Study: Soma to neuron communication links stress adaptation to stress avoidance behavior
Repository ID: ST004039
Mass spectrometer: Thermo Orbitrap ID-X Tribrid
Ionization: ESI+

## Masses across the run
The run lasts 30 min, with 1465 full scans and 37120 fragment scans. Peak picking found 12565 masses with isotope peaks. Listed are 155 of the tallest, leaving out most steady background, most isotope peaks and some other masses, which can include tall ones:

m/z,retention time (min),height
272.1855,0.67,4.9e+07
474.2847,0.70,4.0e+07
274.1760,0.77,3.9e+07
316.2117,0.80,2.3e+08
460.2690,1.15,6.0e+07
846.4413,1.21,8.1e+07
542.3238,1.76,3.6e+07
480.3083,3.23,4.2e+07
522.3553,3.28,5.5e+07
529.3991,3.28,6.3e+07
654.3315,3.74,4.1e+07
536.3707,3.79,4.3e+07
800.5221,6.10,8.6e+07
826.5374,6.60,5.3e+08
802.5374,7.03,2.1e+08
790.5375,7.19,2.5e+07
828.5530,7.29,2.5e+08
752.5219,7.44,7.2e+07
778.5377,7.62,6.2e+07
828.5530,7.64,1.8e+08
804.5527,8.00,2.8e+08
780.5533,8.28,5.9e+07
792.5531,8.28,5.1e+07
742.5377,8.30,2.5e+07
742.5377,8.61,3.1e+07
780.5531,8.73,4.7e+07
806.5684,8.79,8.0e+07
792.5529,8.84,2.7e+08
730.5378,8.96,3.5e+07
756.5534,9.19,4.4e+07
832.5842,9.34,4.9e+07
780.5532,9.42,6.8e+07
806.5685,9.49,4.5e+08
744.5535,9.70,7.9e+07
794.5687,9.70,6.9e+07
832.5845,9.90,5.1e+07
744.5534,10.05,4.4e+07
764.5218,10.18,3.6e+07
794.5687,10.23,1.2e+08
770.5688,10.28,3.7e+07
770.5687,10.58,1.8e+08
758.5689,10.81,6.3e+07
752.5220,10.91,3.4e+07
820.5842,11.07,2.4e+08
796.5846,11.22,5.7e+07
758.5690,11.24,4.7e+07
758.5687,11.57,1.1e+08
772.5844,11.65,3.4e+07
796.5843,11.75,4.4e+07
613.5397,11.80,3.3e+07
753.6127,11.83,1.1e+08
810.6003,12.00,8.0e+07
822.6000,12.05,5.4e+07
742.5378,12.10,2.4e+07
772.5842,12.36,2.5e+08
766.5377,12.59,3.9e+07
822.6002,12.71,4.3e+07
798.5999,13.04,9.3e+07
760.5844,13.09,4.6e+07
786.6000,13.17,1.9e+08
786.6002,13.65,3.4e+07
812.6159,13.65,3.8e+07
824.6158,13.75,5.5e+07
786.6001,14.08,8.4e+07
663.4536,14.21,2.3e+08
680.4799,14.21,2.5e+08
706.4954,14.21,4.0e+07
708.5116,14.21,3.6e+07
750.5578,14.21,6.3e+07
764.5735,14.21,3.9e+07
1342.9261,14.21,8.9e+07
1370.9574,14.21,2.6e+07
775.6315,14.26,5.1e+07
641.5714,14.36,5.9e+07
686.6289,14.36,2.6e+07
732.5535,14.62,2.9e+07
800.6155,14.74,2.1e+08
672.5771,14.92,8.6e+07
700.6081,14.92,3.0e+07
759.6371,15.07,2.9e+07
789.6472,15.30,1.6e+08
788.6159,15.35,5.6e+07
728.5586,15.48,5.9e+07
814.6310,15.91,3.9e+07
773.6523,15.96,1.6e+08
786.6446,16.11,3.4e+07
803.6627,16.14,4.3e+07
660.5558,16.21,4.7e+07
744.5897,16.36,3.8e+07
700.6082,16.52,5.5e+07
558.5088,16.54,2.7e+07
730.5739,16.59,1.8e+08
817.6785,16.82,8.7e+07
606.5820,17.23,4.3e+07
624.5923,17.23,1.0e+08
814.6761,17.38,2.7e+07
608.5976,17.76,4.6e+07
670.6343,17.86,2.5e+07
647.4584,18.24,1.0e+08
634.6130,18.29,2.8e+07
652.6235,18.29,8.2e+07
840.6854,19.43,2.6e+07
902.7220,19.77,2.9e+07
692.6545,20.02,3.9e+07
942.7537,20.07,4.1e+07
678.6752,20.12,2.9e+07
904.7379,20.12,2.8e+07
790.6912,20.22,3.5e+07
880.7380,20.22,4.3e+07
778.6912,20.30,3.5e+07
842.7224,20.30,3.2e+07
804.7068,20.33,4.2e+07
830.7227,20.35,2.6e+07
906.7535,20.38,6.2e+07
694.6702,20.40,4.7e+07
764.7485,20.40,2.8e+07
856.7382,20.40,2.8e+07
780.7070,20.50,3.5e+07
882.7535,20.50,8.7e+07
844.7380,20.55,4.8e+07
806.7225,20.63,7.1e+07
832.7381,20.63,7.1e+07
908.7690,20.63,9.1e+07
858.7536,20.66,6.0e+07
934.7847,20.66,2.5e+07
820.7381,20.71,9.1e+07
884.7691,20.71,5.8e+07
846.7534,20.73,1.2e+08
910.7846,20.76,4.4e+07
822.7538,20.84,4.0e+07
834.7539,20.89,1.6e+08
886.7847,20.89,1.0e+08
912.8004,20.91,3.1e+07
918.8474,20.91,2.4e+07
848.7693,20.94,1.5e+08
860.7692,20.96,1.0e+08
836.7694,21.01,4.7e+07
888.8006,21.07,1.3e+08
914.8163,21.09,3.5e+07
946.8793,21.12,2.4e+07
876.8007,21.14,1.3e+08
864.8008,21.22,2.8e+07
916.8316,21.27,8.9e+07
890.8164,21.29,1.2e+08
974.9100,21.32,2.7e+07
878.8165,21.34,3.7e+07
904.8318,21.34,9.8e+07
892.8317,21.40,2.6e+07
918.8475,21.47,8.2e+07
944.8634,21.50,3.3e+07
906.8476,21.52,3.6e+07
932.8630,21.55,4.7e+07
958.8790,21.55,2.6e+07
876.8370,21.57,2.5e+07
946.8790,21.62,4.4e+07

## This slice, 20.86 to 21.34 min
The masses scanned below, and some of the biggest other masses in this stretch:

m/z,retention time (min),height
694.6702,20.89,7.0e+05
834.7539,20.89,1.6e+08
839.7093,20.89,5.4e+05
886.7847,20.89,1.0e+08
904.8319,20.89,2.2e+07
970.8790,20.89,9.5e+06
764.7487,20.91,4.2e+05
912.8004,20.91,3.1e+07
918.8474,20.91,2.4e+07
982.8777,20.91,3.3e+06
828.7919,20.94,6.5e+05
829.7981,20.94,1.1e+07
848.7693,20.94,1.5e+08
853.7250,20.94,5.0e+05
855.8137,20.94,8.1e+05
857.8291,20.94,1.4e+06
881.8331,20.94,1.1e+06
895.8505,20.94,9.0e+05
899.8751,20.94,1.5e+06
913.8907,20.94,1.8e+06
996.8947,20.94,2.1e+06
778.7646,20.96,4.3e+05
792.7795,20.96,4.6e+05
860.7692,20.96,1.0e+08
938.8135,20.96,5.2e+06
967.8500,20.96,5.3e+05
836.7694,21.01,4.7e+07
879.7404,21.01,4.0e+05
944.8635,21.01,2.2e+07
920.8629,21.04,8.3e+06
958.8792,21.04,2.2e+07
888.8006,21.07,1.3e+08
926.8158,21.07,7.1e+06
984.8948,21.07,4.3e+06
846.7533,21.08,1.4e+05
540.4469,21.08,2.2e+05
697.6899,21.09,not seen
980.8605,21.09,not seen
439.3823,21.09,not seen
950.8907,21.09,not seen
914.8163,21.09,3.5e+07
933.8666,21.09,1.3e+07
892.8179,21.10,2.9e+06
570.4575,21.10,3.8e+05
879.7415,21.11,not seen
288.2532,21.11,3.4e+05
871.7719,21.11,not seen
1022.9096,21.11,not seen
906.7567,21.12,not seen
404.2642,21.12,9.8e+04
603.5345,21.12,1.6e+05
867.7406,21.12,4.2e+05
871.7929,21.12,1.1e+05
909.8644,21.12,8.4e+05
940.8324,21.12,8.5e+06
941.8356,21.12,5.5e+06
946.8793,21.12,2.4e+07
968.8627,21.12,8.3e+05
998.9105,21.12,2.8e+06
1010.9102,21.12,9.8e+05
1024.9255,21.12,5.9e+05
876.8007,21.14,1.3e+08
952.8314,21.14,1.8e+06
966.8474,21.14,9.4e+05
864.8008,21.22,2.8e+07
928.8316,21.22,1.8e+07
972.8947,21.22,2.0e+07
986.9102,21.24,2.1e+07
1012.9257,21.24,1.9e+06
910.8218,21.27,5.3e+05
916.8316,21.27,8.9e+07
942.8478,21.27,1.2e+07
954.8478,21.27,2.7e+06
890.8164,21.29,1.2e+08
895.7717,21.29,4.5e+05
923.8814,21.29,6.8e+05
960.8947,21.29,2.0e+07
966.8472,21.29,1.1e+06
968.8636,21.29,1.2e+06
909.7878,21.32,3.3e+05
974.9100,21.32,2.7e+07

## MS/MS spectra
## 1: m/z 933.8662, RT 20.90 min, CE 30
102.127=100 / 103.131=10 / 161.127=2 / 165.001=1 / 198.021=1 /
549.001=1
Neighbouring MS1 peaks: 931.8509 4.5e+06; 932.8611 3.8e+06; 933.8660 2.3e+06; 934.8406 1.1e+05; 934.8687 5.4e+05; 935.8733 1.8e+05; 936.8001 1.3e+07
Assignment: Best ion formula, uncertain: C59H114NO6+. The selected precursor is its M+1 isotope peak.

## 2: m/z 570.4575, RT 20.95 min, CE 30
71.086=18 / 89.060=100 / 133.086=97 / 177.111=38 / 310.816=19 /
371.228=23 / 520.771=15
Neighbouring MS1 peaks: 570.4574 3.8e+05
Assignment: Ion C29H64NO9+, likely [M+NH4]+ of C29H60O9; structure open.
Structure candidates for C29H60O9 [M+NH4]+, most likely first: CCCCCCCCCCCC(C)OCCOCCOCCOCCOCCOCCOCCOCCO (26%); CCCCCCCCCCCCCOCCOCCOCCOCCOCCOCCOCCOCCO (14%); CCCCCCCCCCC(CC)OCCOCCOCCOCCOCCOCCOCCOCCO (in silico) (4%); CCCCCCC(CCCCCC)OCCOCCOCCOCCOCCOCCOCCOCCO (in silico) (3%); none of these (53%)
Annotated peaks: m/z 71.086 C5H11+; m/z 89.060 C4H9O2+; m/z 133.086 C6H13O3+; m/z 177.111 C8H17O4+; m/z 371.228 C16H35O9+ (loss of C13H29N)

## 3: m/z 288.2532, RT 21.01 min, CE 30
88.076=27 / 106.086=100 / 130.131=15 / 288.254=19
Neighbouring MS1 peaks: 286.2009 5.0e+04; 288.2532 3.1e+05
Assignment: Tentatively Lauryl diethanolamide, CCCCCCCCCCCC(=O)N(CCO)CCO or a related isomer (C16H33NO3, [M+H]+).
Structure candidates for C16H33NO3 [M+H]+, most likely first: Lauryl diethanolamide, CCCCCCCCCCCC(=O)N(CCO)CCO (49%); N-(1,3-dihydroxybutan-2-yl)dodecanamide, CCCCCCCCCCCC(=O)NC(CO)C(C)O (4%); 2-(2-aminoethoxy)ethyl dodecanoate, CCCCCCCCCCCC(=O)OCCOCCN (3%); none of these (44%)
Annotated peaks: m/z 88.076 C4H10NO+; m/z 106.086 C4H12NO2+ (loss of C12H22O); m/z 288.254 precursor

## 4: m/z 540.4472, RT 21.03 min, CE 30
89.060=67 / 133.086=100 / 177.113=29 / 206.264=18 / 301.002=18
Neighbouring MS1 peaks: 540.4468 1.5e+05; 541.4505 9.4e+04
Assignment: Ion C28H62NO8+, likely [M+NH4]+ of C28H58O8; structure open.
Structure candidates for C28H58O8 [M+NH4]+, most likely first: CCCCCCCCCCCCCCOCCOCCOCCOCCOCCOCCOCCO (40%); none of these (60%)

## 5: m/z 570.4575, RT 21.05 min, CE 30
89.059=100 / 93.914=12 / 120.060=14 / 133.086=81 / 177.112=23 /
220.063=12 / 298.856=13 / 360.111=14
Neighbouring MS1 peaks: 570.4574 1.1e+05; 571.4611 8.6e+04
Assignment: By mass alone: 133.086 C6H13O3+, 89.059 C4H9O2+. Possible markers: 133.086 (polyethylene glycol unit), 89.059 (polyethylene glycol unit). No confident formula. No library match.

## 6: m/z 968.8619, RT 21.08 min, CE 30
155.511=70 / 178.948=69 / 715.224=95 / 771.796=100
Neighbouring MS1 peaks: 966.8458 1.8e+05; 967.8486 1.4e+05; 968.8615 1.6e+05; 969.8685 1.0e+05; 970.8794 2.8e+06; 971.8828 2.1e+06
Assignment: Best ion formula, uncertain: C62H114NO6+. A better scan would help confirm this. Some main peaks are unassigned, so the spectrum may be mixed.

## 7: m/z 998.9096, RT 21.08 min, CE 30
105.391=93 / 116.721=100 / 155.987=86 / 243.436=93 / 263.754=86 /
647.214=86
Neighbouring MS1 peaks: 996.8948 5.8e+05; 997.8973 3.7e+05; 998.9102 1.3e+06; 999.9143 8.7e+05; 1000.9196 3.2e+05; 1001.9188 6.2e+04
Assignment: Best ion formula, uncertain: C64H120NO6+. A better scan would help confirm this. Some main peaks are unassigned, so the spectrum may be mixed.

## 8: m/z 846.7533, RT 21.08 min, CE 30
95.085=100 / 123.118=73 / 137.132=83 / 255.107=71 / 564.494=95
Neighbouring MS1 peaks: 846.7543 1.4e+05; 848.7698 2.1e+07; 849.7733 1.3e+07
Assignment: Composition C53H100NO6+; not identified further. A better scan would help confirm this.

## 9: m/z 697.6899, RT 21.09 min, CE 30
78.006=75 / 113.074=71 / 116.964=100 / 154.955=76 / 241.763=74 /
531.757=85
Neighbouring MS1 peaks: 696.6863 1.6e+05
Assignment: Likely inorganic or metal-containing ion.

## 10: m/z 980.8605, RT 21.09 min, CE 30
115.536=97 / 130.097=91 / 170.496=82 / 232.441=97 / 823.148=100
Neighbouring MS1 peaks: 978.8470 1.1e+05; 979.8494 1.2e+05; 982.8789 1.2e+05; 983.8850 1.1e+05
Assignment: Best ion formula, uncertain: C63H114NO6+. A better scan would help confirm this. Some main peaks are unassigned, so the spectrum may be mixed.

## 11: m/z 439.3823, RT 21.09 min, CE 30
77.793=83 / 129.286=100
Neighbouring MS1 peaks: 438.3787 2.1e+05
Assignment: Composition C23H52NO6+; not identified further. The selected precursor is its M+1 isotope peak.

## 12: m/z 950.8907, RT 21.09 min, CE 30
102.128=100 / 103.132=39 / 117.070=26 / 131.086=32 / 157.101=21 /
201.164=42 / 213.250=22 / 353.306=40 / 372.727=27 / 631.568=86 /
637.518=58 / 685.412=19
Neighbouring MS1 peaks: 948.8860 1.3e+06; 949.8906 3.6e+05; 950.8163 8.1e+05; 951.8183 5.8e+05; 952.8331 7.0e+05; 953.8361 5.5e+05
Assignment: By mass alone: 157.101 C12H13+, 117.070 C9H9+, 102.128 C6H16N+. No confident formula. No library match.

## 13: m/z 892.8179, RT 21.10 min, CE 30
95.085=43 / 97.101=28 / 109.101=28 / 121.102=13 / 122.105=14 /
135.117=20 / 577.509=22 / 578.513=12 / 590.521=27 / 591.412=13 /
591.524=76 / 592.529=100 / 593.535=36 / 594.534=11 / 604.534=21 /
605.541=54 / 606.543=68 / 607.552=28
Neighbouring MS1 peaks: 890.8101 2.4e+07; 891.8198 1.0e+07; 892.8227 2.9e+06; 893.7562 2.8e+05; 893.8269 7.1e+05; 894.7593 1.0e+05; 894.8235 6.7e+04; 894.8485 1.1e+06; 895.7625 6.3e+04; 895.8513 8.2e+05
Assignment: By mass alone: 135.117 C10H15+, 109.101 C8H13+, 97.101 C7H13+, 95.085 C7H11+. No confident formula. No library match.

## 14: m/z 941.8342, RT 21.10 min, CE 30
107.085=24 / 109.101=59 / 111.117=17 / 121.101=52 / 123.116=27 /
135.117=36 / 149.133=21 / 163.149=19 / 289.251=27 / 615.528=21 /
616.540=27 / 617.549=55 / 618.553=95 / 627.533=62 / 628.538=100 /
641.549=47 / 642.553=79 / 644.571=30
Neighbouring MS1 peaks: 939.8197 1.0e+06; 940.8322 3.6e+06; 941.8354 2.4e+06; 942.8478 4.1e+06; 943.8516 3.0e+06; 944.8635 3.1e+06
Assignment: Composition C60H110NO6+; not identified further. The selected precursor is its M+1 isotope peak.

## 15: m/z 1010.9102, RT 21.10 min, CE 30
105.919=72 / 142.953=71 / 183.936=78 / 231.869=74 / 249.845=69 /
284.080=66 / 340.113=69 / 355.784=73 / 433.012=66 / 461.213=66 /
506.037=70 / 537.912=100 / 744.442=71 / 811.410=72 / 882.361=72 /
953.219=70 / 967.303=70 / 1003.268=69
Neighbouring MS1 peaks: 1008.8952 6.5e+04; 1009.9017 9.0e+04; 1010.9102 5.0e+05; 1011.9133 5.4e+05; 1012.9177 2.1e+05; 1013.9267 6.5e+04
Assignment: Best ion formula, uncertain: C65H120NO6+. Some main peaks are unassigned, so the spectrum may be mixed.

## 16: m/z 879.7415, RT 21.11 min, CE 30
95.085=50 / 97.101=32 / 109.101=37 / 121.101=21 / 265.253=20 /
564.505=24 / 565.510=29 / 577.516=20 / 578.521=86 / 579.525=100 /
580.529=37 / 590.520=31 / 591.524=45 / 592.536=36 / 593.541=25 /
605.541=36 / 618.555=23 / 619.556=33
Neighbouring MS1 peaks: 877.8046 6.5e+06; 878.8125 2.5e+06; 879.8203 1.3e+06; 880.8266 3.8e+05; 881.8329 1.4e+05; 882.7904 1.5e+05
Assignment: Best ion formula, uncertain: C55H100NaO6+. A better scan would help confirm this.

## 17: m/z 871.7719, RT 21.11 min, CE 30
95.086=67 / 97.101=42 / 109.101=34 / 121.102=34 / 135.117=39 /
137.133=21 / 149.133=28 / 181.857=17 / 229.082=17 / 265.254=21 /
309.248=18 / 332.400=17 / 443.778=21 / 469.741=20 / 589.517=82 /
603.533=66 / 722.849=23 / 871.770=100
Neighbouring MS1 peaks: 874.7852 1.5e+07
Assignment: Ion C56H103O6+, likely [M+H]+ of C56H102O6; structure open.
Annotated peaks: m/z 95.086 C7H11+; m/z 97.101 C7H13+; m/z 109.101 C8H13+; m/z 121.102 C9H13+; m/z 135.117 C10H15+; m/z 149.133 C11H17+; m/z 589.517 C38H69O4+; m/z 603.533 C39H71O4+; m/z 871.770 precursor

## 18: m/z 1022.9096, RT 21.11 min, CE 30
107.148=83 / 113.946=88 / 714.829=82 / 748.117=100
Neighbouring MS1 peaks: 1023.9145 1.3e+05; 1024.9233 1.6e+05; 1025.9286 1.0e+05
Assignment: Best ion formula, uncertain: C64H121NNaO6+. Another ion of the same compound would help confirm this. Some main peaks are unassigned, so the spectrum may be mixed.

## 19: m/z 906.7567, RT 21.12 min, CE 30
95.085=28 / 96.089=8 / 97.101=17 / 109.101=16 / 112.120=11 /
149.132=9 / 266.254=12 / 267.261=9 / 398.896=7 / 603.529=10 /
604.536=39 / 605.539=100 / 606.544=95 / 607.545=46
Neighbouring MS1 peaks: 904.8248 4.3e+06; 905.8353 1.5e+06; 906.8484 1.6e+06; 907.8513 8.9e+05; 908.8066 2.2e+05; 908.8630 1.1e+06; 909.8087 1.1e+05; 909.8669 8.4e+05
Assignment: By mass alone: 149.132 C11H17+, 109.101 C8H13+, 97.101 C7H13+, 95.085 C7H11+. No confident formula. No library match.

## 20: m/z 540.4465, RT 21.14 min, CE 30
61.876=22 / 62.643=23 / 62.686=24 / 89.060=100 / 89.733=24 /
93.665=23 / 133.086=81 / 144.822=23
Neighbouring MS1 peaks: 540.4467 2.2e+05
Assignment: Tentatively CCCCCCCCCCCCCCOCCOCCOCCOCCOCCOCCOCCO or a related isomer (C28H58O8, [M+NH4]+).
Structure candidates for C28H58O8 [M+NH4]+, most likely first: CCCCCCCCCCCCCCOCCOCCOCCOCCOCCOCCOCCO (37%); CCCCCCCCOCCOCCOCCOCCOCCOCCOCCOCCCCCC (4%); CCCCCCCOCCOCCOCCOCCOCCOCCOCCOCCCCCCC (4%); none of these (55%)

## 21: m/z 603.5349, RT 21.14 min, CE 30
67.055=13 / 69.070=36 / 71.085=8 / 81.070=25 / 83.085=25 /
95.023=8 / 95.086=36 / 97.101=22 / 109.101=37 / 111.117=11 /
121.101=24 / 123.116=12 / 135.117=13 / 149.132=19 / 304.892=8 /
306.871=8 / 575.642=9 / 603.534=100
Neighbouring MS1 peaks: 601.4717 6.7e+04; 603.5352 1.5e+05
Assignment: Composition C39H71O4+; not identified further.
Annotated peaks: m/z 67.055 C5H7+; m/z 69.070 C5H9+; m/z 71.085 C5H11+; m/z 81.070 C6H9+; m/z 83.085 C6H11+; m/z 95.086 C7H11+; m/z 97.101 C7H13+; m/z 109.101 C8H13+; m/z 111.117 C8H15+; m/z 121.101 C9H13+; m/z 123.116 C9H15+; m/z 135.117 C10H15+; m/z 149.132 C11H17+; m/z 603.534 precursor

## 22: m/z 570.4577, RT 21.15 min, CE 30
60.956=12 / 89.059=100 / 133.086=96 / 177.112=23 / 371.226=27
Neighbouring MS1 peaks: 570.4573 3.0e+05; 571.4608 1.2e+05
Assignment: Ion C29H64NO9+, likely [M+NH4]+ of C29H60O9; structure open. Class: Organooxygen compounds.
Structure candidates for C29H60O9 [M+NH4]+, most likely first: CCCCCCCCCCCC(C)OCCOCCOCCOCCOCCOCCOCCOCCO (26%); CCCCCCCCCCCCCOCCOCCOCCOCCOCCOCCOCCOCCO (14%); CCCCCCCCCCC(CC)OCCOCCOCCOCCOCCOCCOCCOCCO (in silico) (4%); CCCCCCC(CCCCCC)OCCOCCOCCOCCOCCOCCOCCOCCO (in silico) (3%); none of these (53%)
Annotated peaks: m/z 89.059 C4H9O2+; m/z 133.086 C6H13O3+; m/z 177.112 C8H17O4+; m/z 371.226 C16H35O9+ (loss of C13H29N)

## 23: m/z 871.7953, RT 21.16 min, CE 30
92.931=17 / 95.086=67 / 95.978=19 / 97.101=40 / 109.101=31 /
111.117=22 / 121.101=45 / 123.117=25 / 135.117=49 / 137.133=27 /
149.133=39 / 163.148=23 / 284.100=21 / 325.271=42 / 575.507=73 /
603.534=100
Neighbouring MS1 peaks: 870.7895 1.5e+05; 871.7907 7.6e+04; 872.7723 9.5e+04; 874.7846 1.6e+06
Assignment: By mass alone: 163.148 C12H19+, 149.133 C11H17+, 135.117 C10H15+, 121.101 C9H13+, 111.117 C8H15+, 109.101 C8H13+, 97.101 C7H13+, 95.086 C7H11+. No confident formula. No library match.

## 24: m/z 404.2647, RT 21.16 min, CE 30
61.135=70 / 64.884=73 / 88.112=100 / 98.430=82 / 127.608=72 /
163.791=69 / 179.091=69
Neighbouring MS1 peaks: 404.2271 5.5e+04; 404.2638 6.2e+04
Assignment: Best ion formula, uncertain: C20H38NO7+. A better scan would help confirm this. Some main peaks are unassigned, so the spectrum may be mixed.

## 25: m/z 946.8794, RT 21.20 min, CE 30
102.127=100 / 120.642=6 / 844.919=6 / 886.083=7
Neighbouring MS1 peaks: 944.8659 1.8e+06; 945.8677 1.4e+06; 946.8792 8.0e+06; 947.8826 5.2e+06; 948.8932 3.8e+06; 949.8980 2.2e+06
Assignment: Best ion formula, uncertain: C60H116NO6+. Class: Glycerolipids.

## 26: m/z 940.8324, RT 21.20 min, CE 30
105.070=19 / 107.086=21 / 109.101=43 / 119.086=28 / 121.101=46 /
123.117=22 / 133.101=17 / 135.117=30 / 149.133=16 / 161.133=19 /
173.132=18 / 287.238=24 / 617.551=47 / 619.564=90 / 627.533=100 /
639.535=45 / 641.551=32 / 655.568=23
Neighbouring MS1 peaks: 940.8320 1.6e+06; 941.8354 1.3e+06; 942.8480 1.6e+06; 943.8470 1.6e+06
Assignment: Best ion formula, uncertain: C60H110NO6+.
Annotated peaks: m/z 105.070 C8H9+; m/z 107.086 C8H11+; m/z 109.101 C8H13+; m/z 119.086 C9H11+; m/z 121.101 C9H13+; m/z 123.117 C9H15+; m/z 133.101 C10H13+; m/z 135.117 C10H15+; m/z 149.133 C11H17+; m/z 173.132 C13H17+; m/z 617.551 C40H73O4+; m/z 619.564 C40H75O4+; m/z 627.533 C41H71O4+

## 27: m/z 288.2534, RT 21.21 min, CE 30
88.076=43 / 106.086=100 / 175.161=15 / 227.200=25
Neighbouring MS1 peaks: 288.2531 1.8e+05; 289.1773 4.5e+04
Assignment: [M+H]+ of C16H33NO3: Lauryl diethanolamide, CCCCCCCCCCCC(=O)N(CCO)CCO, or an isomer much like it. Class: Fatty Acyls.
Structure candidates for C16H33NO3 [M+H]+, most likely first: Lauryl diethanolamide, CCCCCCCCCCCC(=O)N(CCO)CCO (16%); none of these (84%)
Annotated peaks: m/z 88.076 C4H10NO+; m/z 106.086 C4H12NO2+ (loss of C12H22O); m/z 227.200 C14H27O2+ (loss of C2H7NO)

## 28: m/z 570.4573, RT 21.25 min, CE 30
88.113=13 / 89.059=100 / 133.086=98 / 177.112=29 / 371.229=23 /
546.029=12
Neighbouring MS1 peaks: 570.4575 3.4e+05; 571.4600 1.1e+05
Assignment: Ion C29H64NO9+, likely [M+NH4]+ of C29H60O9; structure open.
Structure candidates for C29H60O9 [M+NH4]+, most likely first: CCCCCCCCCCCC(C)OCCOCCOCCOCCOCCOCCOCCOCCO (26%); CCCCCCCCCCCCCOCCOCCOCCOCCOCCOCCOCCOCCO (14%); CCCCCCCCCCC(CC)OCCOCCOCCOCCOCCOCCOCCOCCO (in silico) (4%); CCCCCCC(CCCCCC)OCCOCCOCCOCCOCCOCCOCCOCCO (in silico) (3%); none of these (53%)
Annotated peaks: m/z 89.059 C4H9O2+; m/z 133.086 C6H13O3+; m/z 177.112 C8H17O4+

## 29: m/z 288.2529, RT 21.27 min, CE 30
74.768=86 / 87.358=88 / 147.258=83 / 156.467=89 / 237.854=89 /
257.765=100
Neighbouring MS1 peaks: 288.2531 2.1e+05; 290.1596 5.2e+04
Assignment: Composition C16H34NO3+; not identified further. A better scan would help confirm this. Some main peaks are unassigned, so the spectrum may be mixed.

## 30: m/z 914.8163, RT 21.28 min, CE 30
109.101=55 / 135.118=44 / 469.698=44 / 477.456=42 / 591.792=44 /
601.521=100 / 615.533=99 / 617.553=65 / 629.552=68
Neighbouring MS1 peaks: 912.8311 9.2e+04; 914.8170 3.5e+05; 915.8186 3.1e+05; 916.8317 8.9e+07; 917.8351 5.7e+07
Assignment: Composition C58H108NO6+; not identified further.

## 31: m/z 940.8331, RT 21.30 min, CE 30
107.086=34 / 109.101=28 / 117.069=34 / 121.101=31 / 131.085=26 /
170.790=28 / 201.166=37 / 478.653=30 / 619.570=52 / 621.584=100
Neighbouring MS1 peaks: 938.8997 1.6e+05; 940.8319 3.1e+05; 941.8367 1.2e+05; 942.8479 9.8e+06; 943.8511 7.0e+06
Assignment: Best ion formula, uncertain: C60H110NO6+.
Annotated peaks: m/z 107.086 C8H11+; m/z 109.101 C8H13+; m/z 117.069 C9H9+; m/z 121.101 C9H13+; m/z 131.085 C10H11+; m/z 621.584 C43H75NO+•

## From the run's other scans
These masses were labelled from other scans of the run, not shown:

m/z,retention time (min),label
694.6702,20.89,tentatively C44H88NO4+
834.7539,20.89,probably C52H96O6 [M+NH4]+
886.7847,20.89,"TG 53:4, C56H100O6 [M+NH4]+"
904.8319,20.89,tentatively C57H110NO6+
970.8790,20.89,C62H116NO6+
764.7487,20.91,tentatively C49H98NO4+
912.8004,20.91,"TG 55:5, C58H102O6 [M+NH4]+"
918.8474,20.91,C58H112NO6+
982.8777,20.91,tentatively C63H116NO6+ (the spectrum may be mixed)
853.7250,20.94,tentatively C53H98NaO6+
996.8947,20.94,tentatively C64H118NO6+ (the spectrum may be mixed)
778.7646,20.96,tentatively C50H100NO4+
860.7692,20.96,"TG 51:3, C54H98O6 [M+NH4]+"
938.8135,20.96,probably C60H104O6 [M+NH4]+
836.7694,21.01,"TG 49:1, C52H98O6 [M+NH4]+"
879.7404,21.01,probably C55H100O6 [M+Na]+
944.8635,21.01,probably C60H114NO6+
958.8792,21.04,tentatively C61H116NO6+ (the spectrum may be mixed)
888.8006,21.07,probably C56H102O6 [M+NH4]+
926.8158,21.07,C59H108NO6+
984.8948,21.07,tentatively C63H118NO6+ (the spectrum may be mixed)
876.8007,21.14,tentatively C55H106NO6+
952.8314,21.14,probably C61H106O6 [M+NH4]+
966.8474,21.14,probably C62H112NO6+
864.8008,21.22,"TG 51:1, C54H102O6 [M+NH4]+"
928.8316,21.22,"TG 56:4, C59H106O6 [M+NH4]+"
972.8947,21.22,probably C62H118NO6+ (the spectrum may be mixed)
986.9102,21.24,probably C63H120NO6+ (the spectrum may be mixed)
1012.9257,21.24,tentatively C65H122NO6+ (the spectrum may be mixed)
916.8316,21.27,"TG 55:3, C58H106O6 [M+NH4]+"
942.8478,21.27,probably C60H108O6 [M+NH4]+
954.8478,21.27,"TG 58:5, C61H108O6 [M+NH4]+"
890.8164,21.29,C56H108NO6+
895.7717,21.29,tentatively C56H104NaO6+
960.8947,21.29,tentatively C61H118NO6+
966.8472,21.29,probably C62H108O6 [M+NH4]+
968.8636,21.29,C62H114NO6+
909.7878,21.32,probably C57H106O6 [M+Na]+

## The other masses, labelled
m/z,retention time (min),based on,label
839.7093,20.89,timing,probably [M+Na]+ of the molecule that gives 834.7539 (C52H96O6)
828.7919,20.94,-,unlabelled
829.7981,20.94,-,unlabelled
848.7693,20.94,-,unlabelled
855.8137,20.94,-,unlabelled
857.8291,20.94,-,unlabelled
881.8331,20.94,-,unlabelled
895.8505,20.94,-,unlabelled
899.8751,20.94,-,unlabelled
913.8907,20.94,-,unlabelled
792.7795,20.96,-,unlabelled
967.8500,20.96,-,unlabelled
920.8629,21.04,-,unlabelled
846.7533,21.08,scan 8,probably C53H100NO6+
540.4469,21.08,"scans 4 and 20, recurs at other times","tentatively CCCCCCCCCCCCCCOCCOCCOCCOCCOCCOCCOCCO or an isomer, C28H58O8 [M+NH4]+, usually a lab contaminant (perhaps background, or a peak's tail)"
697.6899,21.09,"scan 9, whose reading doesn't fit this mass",unlabelled
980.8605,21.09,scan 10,"tentatively C63H114NO6+ (the spectrum may be mixed) (not in the survey scan, so doubtful)"
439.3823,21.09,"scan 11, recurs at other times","perhaps an isotope peak of C23H52NO6+ (not in the survey scan, so doubtful) (perhaps background, or a peak's tail)"
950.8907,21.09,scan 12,unlabelled
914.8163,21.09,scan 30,probably C58H108NO6+
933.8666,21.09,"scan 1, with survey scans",probably an isotope peak of 932.8631
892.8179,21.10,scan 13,unlabelled
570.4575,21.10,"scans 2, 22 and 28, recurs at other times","probably C29H60O9 [M+NH4]+ (perhaps background, or a peak's tail)"
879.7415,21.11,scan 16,"tentatively C55H100NaO6+ (not in the survey scan, so doubtful)"
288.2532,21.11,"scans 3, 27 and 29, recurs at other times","Lauryl diethanolamide or an isomer, C16H33NO3 [M+H]+, usually a lab contaminant (perhaps background, or a peak's tail)"
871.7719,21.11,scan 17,"probably C56H102O6 [M+H]+ (not in the survey scan, so doubtful)"
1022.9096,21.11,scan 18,"tentatively C64H121NNaO6+ (the spectrum may be mixed) (not in the survey scan, so doubtful)"
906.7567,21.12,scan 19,unlabelled
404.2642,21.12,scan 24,tentatively C20H38NO7+ (the spectrum may be mixed)
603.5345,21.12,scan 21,C39H71O4+
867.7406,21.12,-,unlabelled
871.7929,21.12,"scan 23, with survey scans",probably an isotope peak of 870.7899
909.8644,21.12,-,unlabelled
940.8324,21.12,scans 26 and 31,tentatively C60H110NO6+
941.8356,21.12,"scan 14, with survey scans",probably an isotope peak of 940.8324
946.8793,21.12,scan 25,tentatively C60H116NO6+
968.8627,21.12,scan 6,tentatively C62H114NO6+ (the spectrum may be mixed)
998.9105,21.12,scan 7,tentatively C64H120NO6+ (the spectrum may be mixed)
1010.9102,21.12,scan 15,tentatively C65H120NO6+ (the spectrum may be mixed)
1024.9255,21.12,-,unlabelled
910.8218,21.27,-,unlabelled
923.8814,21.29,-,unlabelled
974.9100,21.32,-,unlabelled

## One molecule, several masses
- At 20.89 min, 2 masses probably come from one molecule, C52H96O6: 834.7539 [M+NH4]+ and 839.7093 [M+Na]+.